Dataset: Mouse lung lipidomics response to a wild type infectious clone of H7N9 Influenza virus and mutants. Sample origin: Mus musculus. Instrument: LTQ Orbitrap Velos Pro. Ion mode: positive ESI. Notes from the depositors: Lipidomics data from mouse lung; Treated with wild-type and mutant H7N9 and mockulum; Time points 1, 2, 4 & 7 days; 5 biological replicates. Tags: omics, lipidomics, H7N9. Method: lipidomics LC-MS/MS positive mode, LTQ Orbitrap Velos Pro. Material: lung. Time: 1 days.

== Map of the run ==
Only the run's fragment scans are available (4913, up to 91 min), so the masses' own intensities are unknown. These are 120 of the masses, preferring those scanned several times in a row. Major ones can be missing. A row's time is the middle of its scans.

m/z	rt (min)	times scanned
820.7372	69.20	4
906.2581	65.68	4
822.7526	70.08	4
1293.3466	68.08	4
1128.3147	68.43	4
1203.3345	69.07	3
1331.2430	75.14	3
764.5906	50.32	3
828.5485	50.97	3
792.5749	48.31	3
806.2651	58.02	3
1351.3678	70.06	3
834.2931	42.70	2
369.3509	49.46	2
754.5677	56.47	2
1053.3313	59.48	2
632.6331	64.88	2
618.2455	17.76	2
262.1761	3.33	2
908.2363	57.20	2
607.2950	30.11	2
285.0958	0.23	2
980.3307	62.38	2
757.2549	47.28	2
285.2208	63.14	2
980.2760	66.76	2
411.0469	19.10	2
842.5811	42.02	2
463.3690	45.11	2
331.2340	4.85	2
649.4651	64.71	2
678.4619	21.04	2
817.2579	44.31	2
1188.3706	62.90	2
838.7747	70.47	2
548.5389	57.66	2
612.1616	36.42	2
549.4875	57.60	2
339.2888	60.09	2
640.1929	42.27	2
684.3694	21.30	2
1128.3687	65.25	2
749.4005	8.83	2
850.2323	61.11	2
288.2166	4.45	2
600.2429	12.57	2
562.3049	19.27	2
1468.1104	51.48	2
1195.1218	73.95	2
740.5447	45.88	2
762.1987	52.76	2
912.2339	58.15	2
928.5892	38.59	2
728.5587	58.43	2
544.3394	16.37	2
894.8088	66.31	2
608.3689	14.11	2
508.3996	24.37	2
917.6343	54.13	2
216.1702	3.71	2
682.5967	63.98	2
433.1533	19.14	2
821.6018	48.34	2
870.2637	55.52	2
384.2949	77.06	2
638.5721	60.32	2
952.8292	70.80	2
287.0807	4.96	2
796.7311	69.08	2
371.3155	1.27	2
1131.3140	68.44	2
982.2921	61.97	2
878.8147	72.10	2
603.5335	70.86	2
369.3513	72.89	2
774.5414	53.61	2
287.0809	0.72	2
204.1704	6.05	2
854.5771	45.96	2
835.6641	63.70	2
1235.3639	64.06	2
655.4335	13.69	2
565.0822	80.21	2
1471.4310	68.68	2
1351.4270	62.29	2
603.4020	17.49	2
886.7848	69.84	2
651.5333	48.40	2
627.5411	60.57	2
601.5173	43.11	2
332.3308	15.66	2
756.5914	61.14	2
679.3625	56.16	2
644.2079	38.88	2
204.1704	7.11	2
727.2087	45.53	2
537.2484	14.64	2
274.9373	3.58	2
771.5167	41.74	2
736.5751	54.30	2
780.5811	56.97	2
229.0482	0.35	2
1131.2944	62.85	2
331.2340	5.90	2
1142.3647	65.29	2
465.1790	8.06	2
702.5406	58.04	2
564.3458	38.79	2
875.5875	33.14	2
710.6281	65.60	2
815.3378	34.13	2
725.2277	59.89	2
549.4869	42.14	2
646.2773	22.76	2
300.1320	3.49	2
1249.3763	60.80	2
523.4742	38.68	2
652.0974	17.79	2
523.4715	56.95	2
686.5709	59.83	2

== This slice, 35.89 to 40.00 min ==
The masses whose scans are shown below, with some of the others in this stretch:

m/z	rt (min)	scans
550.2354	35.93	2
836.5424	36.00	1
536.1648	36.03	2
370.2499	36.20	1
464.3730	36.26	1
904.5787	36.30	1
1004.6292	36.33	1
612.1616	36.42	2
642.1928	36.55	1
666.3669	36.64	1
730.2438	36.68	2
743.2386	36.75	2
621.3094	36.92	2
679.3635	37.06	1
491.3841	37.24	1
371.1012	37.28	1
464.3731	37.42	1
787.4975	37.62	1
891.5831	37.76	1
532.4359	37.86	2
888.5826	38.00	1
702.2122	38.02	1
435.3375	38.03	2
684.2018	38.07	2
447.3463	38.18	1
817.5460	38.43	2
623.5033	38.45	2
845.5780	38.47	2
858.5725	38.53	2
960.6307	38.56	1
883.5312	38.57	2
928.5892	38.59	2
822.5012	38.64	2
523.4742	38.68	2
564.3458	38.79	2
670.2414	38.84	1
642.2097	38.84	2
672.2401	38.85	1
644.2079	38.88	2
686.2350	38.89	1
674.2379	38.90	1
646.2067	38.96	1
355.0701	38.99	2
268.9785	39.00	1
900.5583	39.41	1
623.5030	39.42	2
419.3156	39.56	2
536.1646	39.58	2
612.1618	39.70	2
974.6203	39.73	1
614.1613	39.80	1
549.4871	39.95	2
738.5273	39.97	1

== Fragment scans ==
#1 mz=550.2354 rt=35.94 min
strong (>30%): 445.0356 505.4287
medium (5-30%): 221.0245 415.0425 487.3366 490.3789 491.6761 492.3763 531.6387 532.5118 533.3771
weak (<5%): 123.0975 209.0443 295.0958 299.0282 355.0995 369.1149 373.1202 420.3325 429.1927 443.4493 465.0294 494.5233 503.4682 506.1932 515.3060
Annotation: Reads as siloxane background ion. This scan alone may not settle the call.

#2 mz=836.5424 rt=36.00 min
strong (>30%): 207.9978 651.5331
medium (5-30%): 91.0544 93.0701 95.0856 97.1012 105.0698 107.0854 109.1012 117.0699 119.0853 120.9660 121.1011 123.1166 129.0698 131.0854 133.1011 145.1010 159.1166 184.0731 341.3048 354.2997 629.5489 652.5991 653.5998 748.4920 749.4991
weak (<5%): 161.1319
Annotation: Composition C46H79NO10P+; not identified further. Likely class: Glycerophospholipids.
Fragment ions:
m/z 91.0544 C7H7+
m/z 93.0701 C7H9+
m/z 95.0856 C7H11+
m/z 97.1012 C7H13+
m/z 105.0698 C8H9+
m/z 107.0854 C8H11+
m/z 109.1012 C8H13+
m/z 117.0699 C9H9+
m/z 119.0853 C9H11+
m/z 121.1011 C9H13+
m/z 123.1166 C9H15+
m/z 129.0698 C10H9+
m/z 131.0854 C10H11+
m/z 133.1011 C10H13+
m/z 145.1010 C11H13+
m/z 159.1166 C12H15+
m/z 161.1319 C12H17+
m/z 184.0731 C5H15NO4P+
m/z 341.3048 C21H41O3+
m/z 354.2997 C21H40NO3+
m/z 629.5489 C41H73O4+
m/z 748.4920 C42H71NO8P+ loss of C4H8O2

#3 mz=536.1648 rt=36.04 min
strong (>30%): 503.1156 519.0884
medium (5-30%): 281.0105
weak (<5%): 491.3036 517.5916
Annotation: Reads as siloxane background ion. This scan alone may not settle the call.

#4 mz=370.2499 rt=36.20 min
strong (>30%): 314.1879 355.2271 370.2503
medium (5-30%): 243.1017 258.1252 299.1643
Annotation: Candidate ion formulas, none certain: C20H37NO3P+ 0.12. Mass differences fit C4H8 to 314.1879.

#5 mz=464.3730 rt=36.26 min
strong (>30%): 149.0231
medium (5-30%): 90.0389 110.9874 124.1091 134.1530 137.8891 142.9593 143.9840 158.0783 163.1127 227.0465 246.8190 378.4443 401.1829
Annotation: Composition C28H50NO4+; not identified further. Some main peaks are unassigned, so the spectrum may be mixed.

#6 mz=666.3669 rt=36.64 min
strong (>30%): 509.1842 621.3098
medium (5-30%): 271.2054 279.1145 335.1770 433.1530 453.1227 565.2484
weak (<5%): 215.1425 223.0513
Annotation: Candidate ion formulas, none certain: C35H58NO7P2+ 0.26. Mass differences fit C2H7N to 621.3098.

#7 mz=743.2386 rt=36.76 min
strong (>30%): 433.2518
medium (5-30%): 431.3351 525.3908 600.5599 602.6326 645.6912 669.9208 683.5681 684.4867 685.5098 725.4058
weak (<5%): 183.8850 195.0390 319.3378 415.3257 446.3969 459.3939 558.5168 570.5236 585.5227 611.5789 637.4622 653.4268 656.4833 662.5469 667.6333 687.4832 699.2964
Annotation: Best ion formula, uncertain: C33H43O19+.
Chance of each structure for C33H42O19 [M+H]+:
Troxerutin, CC1OC(OCC2OC(Oc3c(-c4ccc(OCCO)c(OCCO)c4)oc4cc(OCCO)cc(O)c4c3=O)C(O)C(O)C2O)C(O)C(O)C1O (0.26)
something else (0.74)

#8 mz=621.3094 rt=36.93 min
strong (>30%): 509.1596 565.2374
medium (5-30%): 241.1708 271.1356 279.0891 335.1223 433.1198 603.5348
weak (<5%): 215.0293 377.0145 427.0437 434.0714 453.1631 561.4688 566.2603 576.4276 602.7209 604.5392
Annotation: Composition C33H51O7P2+; not identified further. This scan alone may not settle the call. Some main peaks are unassigned, so the spectrum may be mixed.

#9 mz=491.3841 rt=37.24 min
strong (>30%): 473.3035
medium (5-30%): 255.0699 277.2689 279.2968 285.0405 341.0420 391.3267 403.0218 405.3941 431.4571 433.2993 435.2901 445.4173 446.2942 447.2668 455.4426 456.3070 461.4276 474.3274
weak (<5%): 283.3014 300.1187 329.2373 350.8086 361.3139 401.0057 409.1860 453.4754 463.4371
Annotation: Best ion formula, uncertain: C29H51N2O4+. This scan alone may not settle the call. Some main peaks are unassigned, so the spectrum may be mixed.

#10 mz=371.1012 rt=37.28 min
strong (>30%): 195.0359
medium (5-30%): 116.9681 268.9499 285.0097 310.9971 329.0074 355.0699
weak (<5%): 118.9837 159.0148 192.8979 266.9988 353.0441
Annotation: Reads as siloxane background ion. This scan alone may not settle the call.

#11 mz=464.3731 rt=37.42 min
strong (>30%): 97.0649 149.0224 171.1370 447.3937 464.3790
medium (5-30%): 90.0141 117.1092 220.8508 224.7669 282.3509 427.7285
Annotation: Best ion formula, uncertain: C28H50NO4+.

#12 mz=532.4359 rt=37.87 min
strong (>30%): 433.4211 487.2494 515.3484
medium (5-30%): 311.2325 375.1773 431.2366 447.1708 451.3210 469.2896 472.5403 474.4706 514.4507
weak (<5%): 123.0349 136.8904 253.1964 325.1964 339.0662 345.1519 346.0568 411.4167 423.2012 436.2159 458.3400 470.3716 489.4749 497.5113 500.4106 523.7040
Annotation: Best ion formula, uncertain: C33H58NO4+. This scan alone may not settle the call. Some main peaks are unassigned, so the spectrum may be mixed.

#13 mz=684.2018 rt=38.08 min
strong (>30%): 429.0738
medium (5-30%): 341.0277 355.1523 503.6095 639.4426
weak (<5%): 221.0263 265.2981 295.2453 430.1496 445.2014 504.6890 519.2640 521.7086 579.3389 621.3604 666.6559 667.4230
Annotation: Reads as siloxane background ion. This scan alone may not settle the call.

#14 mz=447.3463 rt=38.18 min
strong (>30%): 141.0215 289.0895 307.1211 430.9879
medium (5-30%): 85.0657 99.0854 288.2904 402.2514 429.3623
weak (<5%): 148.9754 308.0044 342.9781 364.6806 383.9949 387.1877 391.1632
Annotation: Best ion formula, uncertain: C28H47O4+. Some main peaks are unassigned, so the spectrum may be mixed.

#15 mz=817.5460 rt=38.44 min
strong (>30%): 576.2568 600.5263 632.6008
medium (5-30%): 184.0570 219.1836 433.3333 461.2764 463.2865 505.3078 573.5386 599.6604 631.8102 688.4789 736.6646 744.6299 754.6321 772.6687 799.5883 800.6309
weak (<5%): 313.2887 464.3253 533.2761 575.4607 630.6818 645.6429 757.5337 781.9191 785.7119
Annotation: Best ion formula, uncertain: C48H73N4O7+. Another ion of the same compound would help confirm this.

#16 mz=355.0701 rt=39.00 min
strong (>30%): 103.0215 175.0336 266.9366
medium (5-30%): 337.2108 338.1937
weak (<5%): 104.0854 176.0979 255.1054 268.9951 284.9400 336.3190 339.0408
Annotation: Reads as siloxane background ion. This scan alone may not settle the call.

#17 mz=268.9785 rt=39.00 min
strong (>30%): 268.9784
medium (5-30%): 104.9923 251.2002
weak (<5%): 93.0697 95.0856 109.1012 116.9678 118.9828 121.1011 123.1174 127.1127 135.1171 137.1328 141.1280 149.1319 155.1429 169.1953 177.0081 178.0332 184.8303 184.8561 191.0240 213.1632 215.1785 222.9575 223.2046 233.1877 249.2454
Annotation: Not annotated.

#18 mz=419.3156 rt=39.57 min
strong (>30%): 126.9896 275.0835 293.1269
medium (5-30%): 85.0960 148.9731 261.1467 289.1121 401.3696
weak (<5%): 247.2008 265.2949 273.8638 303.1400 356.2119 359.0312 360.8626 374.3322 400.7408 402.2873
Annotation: Best ion formula, uncertain: C26H43O4+. This scan alone may not settle the call. Some main peaks are unassigned, so the spectrum may be mixed.

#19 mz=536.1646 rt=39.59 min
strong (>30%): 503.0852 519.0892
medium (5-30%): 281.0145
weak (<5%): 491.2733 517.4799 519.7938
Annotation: Reads as siloxane background ion. This scan alone may not settle the call.

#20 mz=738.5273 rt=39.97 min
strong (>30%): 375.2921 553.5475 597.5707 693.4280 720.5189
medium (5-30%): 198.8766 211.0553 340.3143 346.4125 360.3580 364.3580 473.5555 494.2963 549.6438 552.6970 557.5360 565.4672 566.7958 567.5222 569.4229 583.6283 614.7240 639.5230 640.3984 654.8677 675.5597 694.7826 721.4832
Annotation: Best ion formula, uncertain: C38H77NO10P+.
Fragment ions:
m/z 364.3580 C24H46NO+
m/z 375.2921 C27H37N+•
m/z 720.5189 C38H75NO9P+ loss of H2O

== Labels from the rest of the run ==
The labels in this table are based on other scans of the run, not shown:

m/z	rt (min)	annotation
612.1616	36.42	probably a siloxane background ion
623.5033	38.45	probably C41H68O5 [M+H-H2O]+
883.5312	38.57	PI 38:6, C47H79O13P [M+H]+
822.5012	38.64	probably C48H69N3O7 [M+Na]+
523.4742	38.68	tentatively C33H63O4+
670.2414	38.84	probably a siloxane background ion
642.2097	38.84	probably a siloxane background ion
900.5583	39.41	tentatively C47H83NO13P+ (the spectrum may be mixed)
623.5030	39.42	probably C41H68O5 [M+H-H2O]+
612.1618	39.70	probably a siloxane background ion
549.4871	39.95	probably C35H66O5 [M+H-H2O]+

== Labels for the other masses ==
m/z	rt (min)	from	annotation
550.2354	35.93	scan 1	probably a siloxane background ion
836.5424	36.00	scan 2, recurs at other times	C46H79NO10P+ (perhaps background, or a peak's tail)
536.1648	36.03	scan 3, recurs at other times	probably a siloxane background ion (perhaps background, or a peak's tail)
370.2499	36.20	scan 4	unknown
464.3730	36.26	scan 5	probably C28H50NO4+ (the spectrum may be mixed)
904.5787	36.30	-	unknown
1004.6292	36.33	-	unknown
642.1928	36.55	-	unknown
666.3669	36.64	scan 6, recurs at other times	unknown (perhaps background, or a peak's tail)
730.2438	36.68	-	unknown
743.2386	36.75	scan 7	tentatively C33H43O19+
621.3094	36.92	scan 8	probably C33H51O7P2+ (the spectrum may be mixed)
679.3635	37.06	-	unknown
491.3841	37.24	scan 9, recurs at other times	tentatively C29H51N2O4+ (the spectrum may be mixed) (perhaps background, or a peak's tail)
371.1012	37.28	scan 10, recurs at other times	probably a siloxane background ion (perhaps background, or a peak's tail)
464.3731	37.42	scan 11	tentatively C28H50NO4+
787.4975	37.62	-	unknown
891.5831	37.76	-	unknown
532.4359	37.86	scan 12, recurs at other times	tentatively C33H58NO4+ (the spectrum may be mixed) (perhaps background, or a peak's tail)
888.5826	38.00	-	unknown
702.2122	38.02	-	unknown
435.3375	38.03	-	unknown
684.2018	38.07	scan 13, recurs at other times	probably a siloxane background ion (perhaps background, or a peak's tail)
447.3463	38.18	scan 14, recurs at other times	tentatively C28H47O4+ (the spectrum may be mixed) (perhaps background, or a peak's tail)
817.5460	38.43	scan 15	tentatively C48H73N4O7+
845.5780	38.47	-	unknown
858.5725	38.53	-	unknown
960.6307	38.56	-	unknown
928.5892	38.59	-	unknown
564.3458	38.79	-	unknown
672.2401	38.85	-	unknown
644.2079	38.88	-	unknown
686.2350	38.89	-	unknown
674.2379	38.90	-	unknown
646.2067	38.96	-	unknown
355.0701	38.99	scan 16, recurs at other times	probably a siloxane background ion (perhaps background, or a peak's tail)
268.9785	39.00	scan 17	unknown
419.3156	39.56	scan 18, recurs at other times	tentatively C26H43O4+ (the spectrum may be mixed) (perhaps background, or a peak's tail)
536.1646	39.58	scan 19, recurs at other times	probably a siloxane background ion (perhaps background, or a peak's tail)
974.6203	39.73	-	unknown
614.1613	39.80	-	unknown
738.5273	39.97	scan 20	tentatively C38H77NO10P+